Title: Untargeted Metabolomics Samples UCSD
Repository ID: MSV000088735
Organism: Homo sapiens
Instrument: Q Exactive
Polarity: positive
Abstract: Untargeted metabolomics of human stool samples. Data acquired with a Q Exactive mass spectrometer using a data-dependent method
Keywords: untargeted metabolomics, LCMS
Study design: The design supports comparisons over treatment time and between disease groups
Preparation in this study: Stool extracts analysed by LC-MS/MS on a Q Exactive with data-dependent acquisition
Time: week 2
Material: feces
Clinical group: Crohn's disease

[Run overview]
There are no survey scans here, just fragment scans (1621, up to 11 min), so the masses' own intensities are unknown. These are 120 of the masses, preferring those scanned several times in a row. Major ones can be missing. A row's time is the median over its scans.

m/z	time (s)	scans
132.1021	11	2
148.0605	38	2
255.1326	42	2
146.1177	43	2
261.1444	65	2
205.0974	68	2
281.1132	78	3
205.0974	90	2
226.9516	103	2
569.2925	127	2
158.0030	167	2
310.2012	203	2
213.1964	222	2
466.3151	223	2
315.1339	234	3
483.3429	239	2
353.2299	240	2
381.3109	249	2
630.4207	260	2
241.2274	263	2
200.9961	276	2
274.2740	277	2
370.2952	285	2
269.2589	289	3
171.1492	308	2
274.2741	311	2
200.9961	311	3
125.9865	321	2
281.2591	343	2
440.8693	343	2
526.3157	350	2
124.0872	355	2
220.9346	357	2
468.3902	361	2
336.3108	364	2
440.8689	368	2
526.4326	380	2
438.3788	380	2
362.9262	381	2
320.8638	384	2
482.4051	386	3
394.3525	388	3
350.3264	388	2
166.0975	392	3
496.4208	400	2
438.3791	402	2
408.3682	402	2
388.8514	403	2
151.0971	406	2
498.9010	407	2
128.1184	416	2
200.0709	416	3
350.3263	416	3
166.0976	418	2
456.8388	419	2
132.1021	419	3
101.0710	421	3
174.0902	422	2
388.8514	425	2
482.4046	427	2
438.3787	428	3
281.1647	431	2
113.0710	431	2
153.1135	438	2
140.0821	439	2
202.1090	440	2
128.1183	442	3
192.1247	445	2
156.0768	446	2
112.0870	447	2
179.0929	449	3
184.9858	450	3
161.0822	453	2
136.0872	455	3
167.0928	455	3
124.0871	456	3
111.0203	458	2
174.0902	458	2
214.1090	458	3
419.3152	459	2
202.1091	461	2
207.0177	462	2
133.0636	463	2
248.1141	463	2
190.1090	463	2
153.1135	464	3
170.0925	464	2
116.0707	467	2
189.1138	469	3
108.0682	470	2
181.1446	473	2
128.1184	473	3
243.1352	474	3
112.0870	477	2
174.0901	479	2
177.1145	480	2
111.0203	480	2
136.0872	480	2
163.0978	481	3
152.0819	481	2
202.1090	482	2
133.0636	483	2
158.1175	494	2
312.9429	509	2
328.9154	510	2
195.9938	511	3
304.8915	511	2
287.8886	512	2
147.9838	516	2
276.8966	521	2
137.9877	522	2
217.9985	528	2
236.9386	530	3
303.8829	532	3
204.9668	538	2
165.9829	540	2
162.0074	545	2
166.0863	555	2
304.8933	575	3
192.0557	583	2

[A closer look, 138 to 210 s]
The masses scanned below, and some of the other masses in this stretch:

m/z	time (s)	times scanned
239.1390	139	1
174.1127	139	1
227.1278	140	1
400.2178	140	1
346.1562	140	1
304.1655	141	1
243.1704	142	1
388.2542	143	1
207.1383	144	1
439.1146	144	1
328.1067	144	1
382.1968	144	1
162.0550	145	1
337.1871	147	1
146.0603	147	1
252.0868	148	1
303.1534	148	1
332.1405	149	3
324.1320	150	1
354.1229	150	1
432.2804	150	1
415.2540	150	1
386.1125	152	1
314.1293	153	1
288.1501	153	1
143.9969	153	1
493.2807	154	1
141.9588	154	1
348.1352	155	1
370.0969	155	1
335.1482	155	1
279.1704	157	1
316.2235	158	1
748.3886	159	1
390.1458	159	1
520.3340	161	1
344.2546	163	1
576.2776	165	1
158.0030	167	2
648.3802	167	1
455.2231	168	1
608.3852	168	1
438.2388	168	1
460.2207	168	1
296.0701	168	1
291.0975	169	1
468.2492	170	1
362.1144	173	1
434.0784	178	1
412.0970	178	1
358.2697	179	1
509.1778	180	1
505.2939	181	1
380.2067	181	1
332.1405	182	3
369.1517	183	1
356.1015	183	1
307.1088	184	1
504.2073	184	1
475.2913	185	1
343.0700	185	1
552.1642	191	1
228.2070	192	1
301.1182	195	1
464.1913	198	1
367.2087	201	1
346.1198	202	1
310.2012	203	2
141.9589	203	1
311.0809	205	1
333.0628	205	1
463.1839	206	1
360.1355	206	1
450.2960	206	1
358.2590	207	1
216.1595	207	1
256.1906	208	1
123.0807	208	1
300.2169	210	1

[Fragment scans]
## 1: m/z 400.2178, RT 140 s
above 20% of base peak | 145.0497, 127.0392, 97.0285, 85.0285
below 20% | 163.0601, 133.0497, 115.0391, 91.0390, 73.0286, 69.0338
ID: Ion C16H34NO10+, likely [M+NH4]+ of C16H30O10; structure open. (p = 0.99). Class: Fatty Acyls.
Candidates for C16H30O10 [M+NH4]+, with the chance of each:
  CC(C)CCOC1OC(COC2OCC(O)C(O)C2O)C(O)C(O)C1O (0.10)
  CCCCCOC1OC(COC2OCC(O)C(O)C2O)C(O)C(O)C1O (in silico) (0.08)
  not listed (0.82)
Peaks:
  69.0338: C4H5O+
  73.0286: C3H5O2+
  85.0285: C4H5O2+
  91.0390: C3H7O3+
  97.0285: C5H5O2+
  115.0391: C5H7O3+
  127.0392: C6H7O3+
  133.0497: C5H9O4+
  145.0497: C6H9O4+
  163.0601: C6H11O5+

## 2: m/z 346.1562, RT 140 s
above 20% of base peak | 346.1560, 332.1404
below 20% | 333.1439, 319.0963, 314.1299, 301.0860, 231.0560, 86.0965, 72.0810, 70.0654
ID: Tentatively COC(=O)c1cn(C2CC2)c2cc(N3CCNCC3)c(F)cc2c1=O (C18H20FN3O3, [M+H]+). (p = 0.69). Class: Quinolines and derivatives.
Candidates for C18H20FN3O3 [M+H]+, with the chance of each:
  COC(=O)c1cn(C2CC2)c2cc(N3CCNCC3)c(F)cc2c1=O (0.69)
  CCn1cc(C(=O)OC)c(=O)c2cc(F)c(N3C=CNC(C)C3)cc21 (0.04)
  not listed (0.27)
Peaks:
  86.0965: C5H12N+
  231.0560: C12H8FN2O2+
  314.1299: C17H17FN3O2+ loss of CH4O
  332.1404: C17H19FN3O3+ loss of CH2
  346.1560: precursor

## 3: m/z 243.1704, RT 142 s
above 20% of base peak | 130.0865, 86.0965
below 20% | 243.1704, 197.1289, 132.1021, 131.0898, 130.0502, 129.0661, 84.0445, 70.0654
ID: Ion C12H23N2O3+, likely [M+H]+ of C12H22N2O3; structure open. (p = 0.96). Class: Carboxylic acids and derivatives.
Peaks:
  70.0654: C4H8N+
  84.0445: C4H6NO+
  86.0965: C5H12N+
  130.0502: C5H8NO3+
  130.0865: C6H12NO2+
  132.1021: C6H14NO2+
  197.1289: C10H17N2O2+ loss of C2H6O
  243.1704: precursor

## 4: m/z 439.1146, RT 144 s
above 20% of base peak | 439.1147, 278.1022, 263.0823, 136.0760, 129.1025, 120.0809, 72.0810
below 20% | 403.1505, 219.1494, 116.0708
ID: Losses from the precursor: C6H8O6 to 263.0823. Small ions: 136.0760 C8H10NO+, 129.1025 C6H13N2O+, 120.0809 C8H10N+, 116.0708 C5H10NO2+, 72.0810 C4H10N+. Possible markers: 136.0760 (tyrosine immonium), 120.0809 (phenylalanine immonium). Candidate ion formulas, none certain: C17H24N2NaO8S+ 0.28.

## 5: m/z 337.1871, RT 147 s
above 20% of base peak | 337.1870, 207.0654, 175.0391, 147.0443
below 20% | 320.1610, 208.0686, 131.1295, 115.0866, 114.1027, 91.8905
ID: Tentatively Sinapoylagmatine, COc1cc(C=CC(=O)NCCCCN=C(N)N)cc(OC)c1O (C16H24N4O4, [M+H]+). (p = 0.63). Class: Cinnamic acids and derivatives.
Candidates for C16H24N4O4 [M+H]+, with the chance of each:
  Sinapoylagmatine, COc1cc(C=CC(=O)NCCCCN=C(N)N)cc(OC)c1O (0.63)
  not listed (0.37)
Peaks:
  114.1027: C5H12N3+
  115.0866: C5H11N2O+
  131.1295: C5H15N4+
  147.0443: C9H7O2+
  175.0391: C10H7O3+
  207.0654: C11H11O4+
  320.1610: C16H22N3O4+ loss of NH3
  337.1870: precursor

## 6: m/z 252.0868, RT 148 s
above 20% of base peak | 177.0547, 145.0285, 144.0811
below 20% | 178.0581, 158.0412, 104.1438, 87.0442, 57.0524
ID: Ion C12H14NO5+, likely [M+H]+ of C12H13NO5; structure open. (p = 0.96).
Candidates for C12H13NO5 [M+H]+, with the chance of each:
  N-feruloylglycine, COc1cc(C=CC(=O)NCC(=O)O)ccc1O (0.49)
  not listed (0.51)
Peaks:
  87.0442: C4H7O2+
  144.0811: C10H10N+
  145.0285: C9H5O2+
  177.0547: C10H9O3+ loss of C2H5NO2

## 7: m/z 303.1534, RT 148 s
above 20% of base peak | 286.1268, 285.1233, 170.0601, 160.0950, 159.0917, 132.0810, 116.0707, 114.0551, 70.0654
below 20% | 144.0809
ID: [M+H]+ of C16H19N3O3; probably trp-pro, NC(Cc1c[nH]c2ccccc12)C(=O)N1CCCC1C(=O)O or a near isomer. (p = 0.77) Class: Carboxylic acids and derivatives. The selected precursor is its M+1 isotope peak.

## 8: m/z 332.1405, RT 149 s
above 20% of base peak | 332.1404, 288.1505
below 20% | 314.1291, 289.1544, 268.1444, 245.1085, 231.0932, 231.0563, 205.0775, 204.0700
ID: Ion C17H19FN3O3+, likely [M+H]+ of C17H18FN3O3; structure open. (p = 0.99). Class: Quinolines and derivatives.
Peaks:
  205.0775: C11H10FN2O+
  231.0563: C12H8FN2O2+
  231.0932: C13H12FN2O+
  268.1444: C16H18N3O+ loss of CHFO2
  288.1505: C16H19FN3O+ loss of CO2
  332.1404: precursor

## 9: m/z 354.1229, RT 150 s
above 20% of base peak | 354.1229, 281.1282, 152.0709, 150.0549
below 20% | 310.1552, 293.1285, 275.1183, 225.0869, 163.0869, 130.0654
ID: Ion C17H18FN3NaO3+, likely [M+Na]+ of C17H18FN3O3; structure open. (p = 0.87). Class: Quinolines and derivatives. Another ion of the same compound would help confirm this.
Peaks:
  150.0549: C8H8NO2+
  225.0869: C11H12N3NaO+•
  275.1183: C15H16FN2O2+ loss of C2H2NNaO
  281.1282: C17H17N2O2+ loss of HFNNaO
  354.1229: precursor

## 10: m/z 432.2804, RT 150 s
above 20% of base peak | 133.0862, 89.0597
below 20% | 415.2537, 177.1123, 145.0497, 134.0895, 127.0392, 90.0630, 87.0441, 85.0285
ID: [M+NH4]+ of C18H38O10, probably Nonaethylene glycol, OCCOCCOCCOCCOCCOCCOCCOCCOCCO. (p = 0.87). Class: Organooxygen compounds.
Candidates for C18H38O10 [M+NH4]+, with the chance of each:
  Nonaethylene glycol, OCCOCCOCCOCCOCCOCCOCCOCCOCCO (0.87)
  not listed (0.13)
Peaks:
  85.0285: C4H5O2+
  87.0441: C4H7O2+
  89.0597: C4H9O2+ (*CCOCCO)
  133.0862: C6H13O3+ (*CCOCCOCCO)
  145.0497: C6H9O4+
  177.1123: C8H17O4+ (*CCOCCOCCOCCO)
  415.2537: C18H39O10+ loss of NH3

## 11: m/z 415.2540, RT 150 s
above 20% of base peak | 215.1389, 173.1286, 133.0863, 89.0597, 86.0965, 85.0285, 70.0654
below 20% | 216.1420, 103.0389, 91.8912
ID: Appears at about the same time as scan 10, and together they fit one molecule, C18H38O10, as [M+NH4]+ there and [M+H]+ here. Without that clue: Ion C19H35N4O6+, likely [M+H]+ of C19H34N4O6; structure open. (p = 0.94).
Peaks:
  70.0654: C4H8N+
  85.0285: C4H5O2+
  86.0965: C5H12N+
  89.0597: C4H9O2+
  103.0389: C4H7O3+
  133.0863: C6H13O3+
  173.1286: C8H17N2O2+
  215.1389: C10H19N2O3+

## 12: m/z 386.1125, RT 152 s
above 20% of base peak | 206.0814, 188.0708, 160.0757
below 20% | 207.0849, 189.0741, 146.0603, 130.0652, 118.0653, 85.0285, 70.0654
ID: Small ions: 130.0652 C9H8N+, 118.0653 C8H8N+, 85.0285 C4H5O2+, 70.0654 C4H8N+.

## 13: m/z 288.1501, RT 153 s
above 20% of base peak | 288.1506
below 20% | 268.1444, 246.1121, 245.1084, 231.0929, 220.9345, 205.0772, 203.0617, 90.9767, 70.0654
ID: The ion is C16H19FN3O+. (p = 0.97). Class: Quinolines and derivatives. May be an in-source fragment.
Peaks:
  70.0654: C4H8N+
  203.0617: C11H8FN2O+ loss of C5H11N
  205.0772: C11H10FN2O+ loss of C5H9N
  231.0929: C13H12FN2O+ loss of C3H7N
  245.1084: C14H14FN2O+ loss of C2H5N
  268.1444: C16H18N3O+ loss of HF
  288.1506: precursor

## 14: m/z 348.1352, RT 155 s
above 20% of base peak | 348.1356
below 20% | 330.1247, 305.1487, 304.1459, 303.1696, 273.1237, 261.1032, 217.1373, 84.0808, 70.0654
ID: Ion C17H19FN3O4+, likely [M+H]+ of C17H18FN3O4; structure open. (p = 0.98). Class: Quinolines and derivatives.
Candidates for C17H18FN3O4 [M+H]+, with the chance of each:
  Ofloxacin impurity e, CC1COc2c(N3CCNCC3)c(F)cc3c(=O)c(C(=O)O)cn1c23 (0.45)
  O=C(O)c1cn(C2CC2)c2c(O)c(N3CCNCC3)c(F)cc2c1=O (0.27)
  not listed (0.28)
Peaks:
  70.0654: C4H8N+
  84.0808: C5H10N+
  304.1459: C16H19FN3O2+ loss of CO2
  330.1247: C17H17FN3O3+ loss of H2O
  348.1356: precursor

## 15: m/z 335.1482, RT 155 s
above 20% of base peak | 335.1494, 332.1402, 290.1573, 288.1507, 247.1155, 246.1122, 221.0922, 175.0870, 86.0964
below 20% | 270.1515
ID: Small ions: 86.0964 C5H12N+. Possible markers: 86.0964 (leucine or isoleucine immonium).

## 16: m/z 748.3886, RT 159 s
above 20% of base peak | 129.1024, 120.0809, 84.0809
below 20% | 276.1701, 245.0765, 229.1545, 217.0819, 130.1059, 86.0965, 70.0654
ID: The ion is C35H54N7O11+. (p = 0.99). Class: Polypeptides.
Peaks:
  70.0654: C4H8N+
  84.0809: C5H10N+
  86.0965: C5H12N+
  120.0809: C8H10N+
  129.1024: C6H13N2O+
  217.0819: C8H13N2O5+
  229.1545: C11H21N2O3+
  245.0765: C9H13N2O6+
  276.1701: C15H22N3O2+

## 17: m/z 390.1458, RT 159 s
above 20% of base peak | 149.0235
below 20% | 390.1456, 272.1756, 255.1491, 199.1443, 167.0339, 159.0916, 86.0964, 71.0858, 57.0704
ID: Small ions: 159.0916 C10H11N2+, 86.0964 C5H12N+, 71.0858 C5H11+, 57.0704 C4H9+. Candidate ion formulas, none certain: C17H25N3NaO4S+ 0.09.

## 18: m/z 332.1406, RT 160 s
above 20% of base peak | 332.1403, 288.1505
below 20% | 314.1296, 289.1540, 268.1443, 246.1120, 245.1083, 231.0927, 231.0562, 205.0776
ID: The ion is C17H19FN3O3+. (p = 1.00). Class: Quinolines and derivatives.
Peaks:
  205.0776: C11H10FN2O+
  231.0562: C12H8FN2O2+
  268.1443: C16H18N3O+ loss of CHFO2
  288.1505: C16H19FN3O+ loss of CO2
  314.1296: C17H17FN3O2+ loss of H2O
  332.1403: precursor

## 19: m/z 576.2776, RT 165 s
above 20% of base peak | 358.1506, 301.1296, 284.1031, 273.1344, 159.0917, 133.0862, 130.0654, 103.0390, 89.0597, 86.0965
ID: Ion formula probably C26H38N7O8+. (p = 0.53).
Peaks:
  86.0965: C5H12N+
  89.0597: C4H9O2+
  103.0390: C4H7O3+
  130.0654: C9H8N+
  133.0862: C6H13O3+
  159.0917: C10H11N2+
  284.1031: C15H14N3O3+
  301.1296: C15H17N4O3+

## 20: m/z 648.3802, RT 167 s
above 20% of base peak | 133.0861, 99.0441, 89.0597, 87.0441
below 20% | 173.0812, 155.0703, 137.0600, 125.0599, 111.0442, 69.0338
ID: Ion C28H58NO15+, likely [M+NH4]+ of C28H54O15; structure open. (p = 0.94).
Candidates for C28H54O15 [M+NH4]+, with the chance of each:
  OCCOCCOCCOCCOCCOCCOC1COC2C(OCCOCCOCCOCCOCCO)COC12 (in silico) (0.14)
  not listed (0.86)
Peaks:
  69.0338: C4H5O+
  87.0441: C4H7O2+
  89.0597: C4H9O2+
  99.0441: C5H7O2+
  111.0442: C6H7O2+
  125.0599: C7H9O2+
  133.0861: C6H13O3+
  137.0600: C8H9O2+
  155.0703: C8H11O3+
  173.0812: C8H13O4+

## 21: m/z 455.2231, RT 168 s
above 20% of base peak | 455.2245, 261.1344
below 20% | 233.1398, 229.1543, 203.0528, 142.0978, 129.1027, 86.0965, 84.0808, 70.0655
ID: Small ions: 142.0978 C6H12N3O+, 129.1027 C6H13N2O+, 86.0965 C5H12N+, 84.0808 C5H10N+, 70.0655 C4H8N+. Possible markers: 86.0965 (leucine or isoleucine immonium), 70.0655 (proline immonium).

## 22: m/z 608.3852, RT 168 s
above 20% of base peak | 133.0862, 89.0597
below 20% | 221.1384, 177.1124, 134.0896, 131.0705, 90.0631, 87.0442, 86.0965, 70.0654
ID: The ion is C26H58NO14+. (p = 0.99). Class: Organooxygen compounds.
Peaks:
  87.0442: C4H7O2+
  89.0597: C4H9O2+
  133.0862: C6H13O3+
  177.1124: C8H17O4+

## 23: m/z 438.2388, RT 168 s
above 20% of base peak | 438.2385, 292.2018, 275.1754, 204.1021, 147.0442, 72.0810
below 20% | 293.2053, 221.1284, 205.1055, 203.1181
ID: Putatively Dicoumaroyl Spermidine (C25H31N3O4, [M+H]+): O=C(C=Cc1ccc(O)cc1)NCCCCNCCCNC(=O)C=Cc1ccc(O)cc1. Compound class: Benzenoids > Benzene and substituted derivatives.
Peaks:
  72.0810: C4H10N+
  147.0442: C9H7O2+ coumaroyl acylium
  203.1181: C12H15N2O+
  204.1021: C12H14NO2+ (*CCCNC(=O)C=Cc1ccc(O)cc1)
  221.1284: C12H17N2O2+ (*NCCCNC(=O)C=Cc1ccc(O)cc1)
  275.1754: C16H23N2O2+
  292.2018: C16H26N3O2+
  438.2385: precursor

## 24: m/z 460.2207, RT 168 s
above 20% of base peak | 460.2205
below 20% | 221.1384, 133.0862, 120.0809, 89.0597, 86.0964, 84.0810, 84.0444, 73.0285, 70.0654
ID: Comes out with scan 23, and together they fit one molecule, C25H31N3O4, as [M+H]+ there and [M+Na]+ here. [M+Na]+ of C25H31N3O4; a weak lead is Dicoumaroyl Spermidine, O=C(C=Cc1ccc(O)cc1)NCCCCNCCCNC(=O)C=Cc1ccc(O)cc1 or something close to it. Another ion of the same compound would help confirm this. (p = 0.60).
Peaks:
  70.0654: C4H8N+
  73.0285: C3H5O2+
  84.0444: C4H6NO+
  84.0810: C5H10N+
  86.0964: C5H12N+
  120.0809: C8H10N+
  460.2205: precursor

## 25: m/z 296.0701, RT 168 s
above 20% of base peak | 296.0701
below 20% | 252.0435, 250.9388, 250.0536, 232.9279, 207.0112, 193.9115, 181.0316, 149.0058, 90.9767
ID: Ion formula probably C12H14N3O4S+.

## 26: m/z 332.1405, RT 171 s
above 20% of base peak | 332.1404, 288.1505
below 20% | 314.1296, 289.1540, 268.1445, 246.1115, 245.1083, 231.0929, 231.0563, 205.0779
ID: Ion C17H19FN3O3+, likely [M+H]+ of C17H18FN3O3; structure open. (p = 0.99). Class: Quinolines and derivatives.
Peaks:
  205.0779: C11H10FN2O+
  231.0563: C12H8FN2O2+
  231.0929: C13H12FN2O+
  268.1445: C16H18N3O+ loss of CHFO2
  288.1505: C16H19FN3O+ loss of CO2
  314.1296: C17H17FN3O2+ loss of H2O
  332.1404: precursor

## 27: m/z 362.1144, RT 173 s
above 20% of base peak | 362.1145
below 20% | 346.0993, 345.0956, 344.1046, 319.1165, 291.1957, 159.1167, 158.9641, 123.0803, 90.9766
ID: Losses from the precursor: H2O to 344.1046. Small ions: 159.1167 C12H15+, 123.0803 C8H11O+.

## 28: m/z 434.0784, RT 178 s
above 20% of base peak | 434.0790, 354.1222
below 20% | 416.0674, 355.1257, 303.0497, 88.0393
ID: [M+Na]+ of C17H18FN3O6S, probably sulfociprofloxacin, O=C(O)c1cn(C2CC2)c2cc(N3CCN(S(=O)(=O)O)CC3)c(F)cc2c1=O. Another ion of the same compound would help confirm this. (p = 0.71).
Peaks:
  354.1222: C17H18FN3NaO3+ loss of SO3
  434.0790: precursor

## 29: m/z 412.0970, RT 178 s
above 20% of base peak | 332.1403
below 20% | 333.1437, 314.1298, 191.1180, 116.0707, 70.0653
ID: Appears at about the same time as scan 28, and the two masses fit one molecule, C17H18FN3O6S, as [M+Na]+ there and [M+H]+ here. [M+H]+ of C17H18FN3O6S, probably sulfociprofloxacin, O=C(O)c1cn(C2CC2)c2cc(N3CCN(S(=O)(=O)O)CC3)c(F)cc2c1=O. (p = 0.73). Class: Quinolines and derivatives.
Candidates for C17H18FN3O6S [M+H]+, with the chance of each:
  sulfociprofloxacin, O=C(O)c1cn(C2CC2)c2cc(N3CCN(S(=O)(=O)O)CC3)c(F)cc2c1=O (0.73)
  not listed (0.27)
Peaks:
  116.0707: C5H10NO2+
  332.1403: C17H19FN3O3+ (*N1CCN(c2cc3c(cc2F)c(=O)c(C(=O)O)cn3C2CC2)CC1)

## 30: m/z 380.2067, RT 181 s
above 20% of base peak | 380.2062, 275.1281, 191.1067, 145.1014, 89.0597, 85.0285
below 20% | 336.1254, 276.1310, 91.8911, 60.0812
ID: Ion C20H30NO6+, likely [M+H]+ of C20H29NO6; structure open. (p = 0.92). Class: Fatty Acyls.
Candidates for C20H29NO6 [M+H]+, with the chance of each:
  CC(Cc1ccc(C(C)C(=O)O)cc1)C(=O)OC(CC(=O)[O-])C[N+](C)(C)C (in silico) (0.12)
  CC(Cc1ccc(C(C)C(=O)OC(CC(=O)[O-])C[N+](C)(C)C)cc1)C(=O)O (in silico) (0.06)
  not listed (0.82)
Peaks:
  60.0812: C3H10N+
  85.0285: C4H5O2+
  89.0597: C4H9O2+
  145.1014: C11H13+
  191.1067: C12H15O2+
  275.1281: C16H19O4+
  380.2062: precursor

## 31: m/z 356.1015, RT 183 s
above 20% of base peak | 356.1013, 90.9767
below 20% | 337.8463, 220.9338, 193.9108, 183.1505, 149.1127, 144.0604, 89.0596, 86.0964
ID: The ion is C16H16FN3NaO4+. Another ion of the same compound would help confirm this.

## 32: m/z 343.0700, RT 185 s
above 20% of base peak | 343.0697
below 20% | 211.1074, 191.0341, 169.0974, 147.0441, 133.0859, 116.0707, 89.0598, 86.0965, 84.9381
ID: Small ions: 169.0974 C8H13N2O2+, 133.0859 C6H13O3+, 116.0707 C5H10NO2+, 89.0598 C4H9O2+, 86.0965 C5H12N+. Possible markers: 133.0859 (polyethylene glycol unit), 89.0598 (polyethylene glycol unit), 86.0965 (leucine or isoleucine immonium).

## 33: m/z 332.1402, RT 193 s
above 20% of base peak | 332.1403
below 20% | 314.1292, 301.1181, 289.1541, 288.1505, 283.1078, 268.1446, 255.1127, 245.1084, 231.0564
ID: Ion C17H19FN3O3+, likely [M+H]+ of C17H18FN3O3; structure open. (p = 0.97). Class: Quinolines and derivatives.
Peaks:
  231.0564: C12H8FN2O2+
  255.1127: C15H15N2O2+ loss of C2H4FNO
  268.1446: C16H18N3O+ loss of CHFO2
  283.1078: C16H15N2O3+ loss of CH4FN
  288.1505: C16H19FN3O+ loss of CO2
  314.1292: C17H17FN3O2+ loss of H2O
  332.1403: precursor

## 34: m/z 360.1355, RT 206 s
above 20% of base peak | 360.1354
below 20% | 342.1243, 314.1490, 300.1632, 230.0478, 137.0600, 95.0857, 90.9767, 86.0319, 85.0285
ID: Losses from the precursor: H2O to 342.1243. Small ions: 137.0600 C8H9O2+, 95.0857 C7H11+, 85.0285 C4H5O2+. Candidate ion formulas, none certain: C18H19FN3O4+ 0.47; C21H18N3O3+ 0.09.

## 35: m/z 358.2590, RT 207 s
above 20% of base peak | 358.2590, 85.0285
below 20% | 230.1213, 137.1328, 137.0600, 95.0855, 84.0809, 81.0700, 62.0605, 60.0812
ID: Level 3: CAR 12:1;O | C19H35NO5 | [M+H]+. The places of the oxygens and of any double bond are not determined.
Peaks:
  60.0812: C3H10N+
  62.0605: C2H8NO+
  81.0700: C6H9+
  84.0809: C5H10N+
  85.0285: C4H5O2+
  95.0855: C7H11+
  137.0600: C8H9O2+
  137.1328: C10H17+
  358.2590: precursor

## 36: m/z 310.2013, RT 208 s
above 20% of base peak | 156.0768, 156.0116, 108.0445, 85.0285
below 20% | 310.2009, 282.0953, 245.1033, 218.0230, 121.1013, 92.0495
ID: Level 3: CAR 10:3 | C17H27NO4 | [M+H]+. The chain is known only by its carbons and double bonds.
Peaks:
  85.0285: C4H5O2+
  92.0495: C6H6N+
  108.0445: C6H6NO+
  121.1013: C9H13+
  310.2009: precursor

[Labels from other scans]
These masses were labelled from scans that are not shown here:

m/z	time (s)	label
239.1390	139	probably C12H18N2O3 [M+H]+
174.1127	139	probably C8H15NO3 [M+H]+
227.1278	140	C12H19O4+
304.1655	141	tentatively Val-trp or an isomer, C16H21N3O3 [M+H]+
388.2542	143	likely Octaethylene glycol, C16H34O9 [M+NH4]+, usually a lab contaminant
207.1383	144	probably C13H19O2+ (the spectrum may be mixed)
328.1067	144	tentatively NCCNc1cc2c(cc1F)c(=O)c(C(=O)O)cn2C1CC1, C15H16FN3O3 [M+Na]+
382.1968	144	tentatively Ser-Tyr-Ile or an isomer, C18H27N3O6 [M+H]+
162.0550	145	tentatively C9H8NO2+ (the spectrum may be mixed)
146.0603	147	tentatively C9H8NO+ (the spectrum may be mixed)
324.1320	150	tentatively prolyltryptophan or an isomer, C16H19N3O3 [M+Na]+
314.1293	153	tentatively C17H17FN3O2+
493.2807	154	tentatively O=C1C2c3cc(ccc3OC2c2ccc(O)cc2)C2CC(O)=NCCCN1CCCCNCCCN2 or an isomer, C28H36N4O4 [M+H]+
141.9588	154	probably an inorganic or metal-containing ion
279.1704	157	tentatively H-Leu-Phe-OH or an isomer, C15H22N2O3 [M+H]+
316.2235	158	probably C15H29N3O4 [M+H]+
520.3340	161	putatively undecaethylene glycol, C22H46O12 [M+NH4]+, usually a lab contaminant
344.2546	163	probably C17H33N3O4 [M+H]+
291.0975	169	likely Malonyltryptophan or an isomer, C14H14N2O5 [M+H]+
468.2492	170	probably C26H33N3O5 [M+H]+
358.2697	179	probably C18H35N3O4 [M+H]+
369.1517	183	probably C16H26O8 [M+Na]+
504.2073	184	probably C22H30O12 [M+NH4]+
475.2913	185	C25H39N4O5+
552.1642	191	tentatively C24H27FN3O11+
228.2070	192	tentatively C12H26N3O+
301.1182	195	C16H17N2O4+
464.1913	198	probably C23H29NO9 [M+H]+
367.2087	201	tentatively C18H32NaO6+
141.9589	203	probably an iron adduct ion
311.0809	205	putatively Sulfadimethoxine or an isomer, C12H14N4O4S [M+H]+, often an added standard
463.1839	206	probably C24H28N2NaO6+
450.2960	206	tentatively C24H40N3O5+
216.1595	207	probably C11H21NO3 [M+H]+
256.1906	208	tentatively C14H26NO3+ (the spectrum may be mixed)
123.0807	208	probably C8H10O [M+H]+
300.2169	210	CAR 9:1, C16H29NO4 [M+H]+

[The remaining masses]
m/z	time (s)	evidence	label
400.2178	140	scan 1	probably C16H30O10 [M+NH4]+
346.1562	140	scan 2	tentatively COC(=O)c1cn(C2CC2)c2cc(N3CCNCC3)c(F)cc2c1=O, C18H20FN3O3 [M+H]+
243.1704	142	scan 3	probably C12H22N2O3 [M+H]+
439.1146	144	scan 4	unassigned
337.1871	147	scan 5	tentatively Sinapoylagmatine, C16H24N4O4 [M+H]+
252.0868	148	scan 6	probably C12H13NO5 [M+H]+
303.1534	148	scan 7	perhaps an isotope peak of C16H20N3O3+
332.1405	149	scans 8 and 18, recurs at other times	probably C17H18FN3O3 [M+H]+ (perhaps background, or a peak's tail)
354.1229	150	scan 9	probably C17H18FN3O3 [M+Na]+
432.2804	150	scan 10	likely Nonaethylene glycol, C18H38O10 [M+NH4]+, usually a lab contaminant
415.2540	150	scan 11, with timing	probably C19H34N4O6 [M+H]+, though it may just be [M+H]+ of the molecule that gives 432.2804 (likely Nonaethylene glycol), usually a lab contaminant
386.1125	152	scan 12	unassigned
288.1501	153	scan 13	C16H19FN3O+
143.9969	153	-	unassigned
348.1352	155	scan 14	probably C17H18FN3O4 [M+H]+
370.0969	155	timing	probably [M+K]+ of the molecule that gives 354.1229 (C17H18FN3O3)
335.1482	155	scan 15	unassigned
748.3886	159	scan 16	C35H54N7O11+
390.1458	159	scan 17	unassigned
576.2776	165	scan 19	tentatively C26H38N7O8+
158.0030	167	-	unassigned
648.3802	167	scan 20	probably C28H54O15 [M+NH4]+
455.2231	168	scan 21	unassigned
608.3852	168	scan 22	C26H58NO14+
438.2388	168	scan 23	putatively Dicoumaroyl Spermidine, C25H31N3O4 [M+H]+
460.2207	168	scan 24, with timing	probably [M+Na]+ of the molecule that gives 438.2388 (putatively Dicoumaroyl Spermidine)
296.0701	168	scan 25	tentatively C12H14N3O4S+
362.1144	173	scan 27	unassigned
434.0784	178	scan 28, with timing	probably [M+Na]+ of the molecule that gives 412.0970 (likely sulfociprofloxacin)
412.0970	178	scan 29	likely sulfociprofloxacin, C17H18FN3O6S [M+H]+
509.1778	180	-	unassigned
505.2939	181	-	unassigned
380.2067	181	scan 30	probably C20H29NO6 [M+H]+
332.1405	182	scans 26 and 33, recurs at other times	probably C17H18FN3O3 [M+H]+ (perhaps background, or a peak's tail)
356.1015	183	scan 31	probably C16H16FN3NaO4+
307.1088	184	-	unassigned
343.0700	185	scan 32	unassigned
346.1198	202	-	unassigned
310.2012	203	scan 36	CAR 10:3, C17H27NO4 [M+H]+
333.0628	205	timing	probably [M+Na]+ of the molecule that gives 311.0809 (putatively Sulfadimethoxine or an isomer), often an added standard
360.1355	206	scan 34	unassigned
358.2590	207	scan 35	CAR 12:1;O, C19H35NO5 [M+H]+

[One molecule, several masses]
- At 150 s, 2 masses probably come from one molecule, C17H18FN3O3: 354.1229 [M+Na]+ and 370.0969 [M+K]+.
- At 168 s, 2 masses probably come from one molecule, putatively Dicoumaroyl Spermidine (C25H31N3O4): 438.2388 [M+H]+ and 460.2207 [M+Na]+.
- At 178 s, 2 masses probably come from one molecule, likely sulfociprofloxacin (C17H18FN3O6S): 412.0970 [M+H]+ and 434.0784 [M+Na]+.
- At 205 s, 2 masses probably come from one molecule, putatively Sulfadimethoxine or an isomer (C12H14N4O4S), often an added standard: 311.0809 [M+H]+ and 333.0628 [M+Na]+.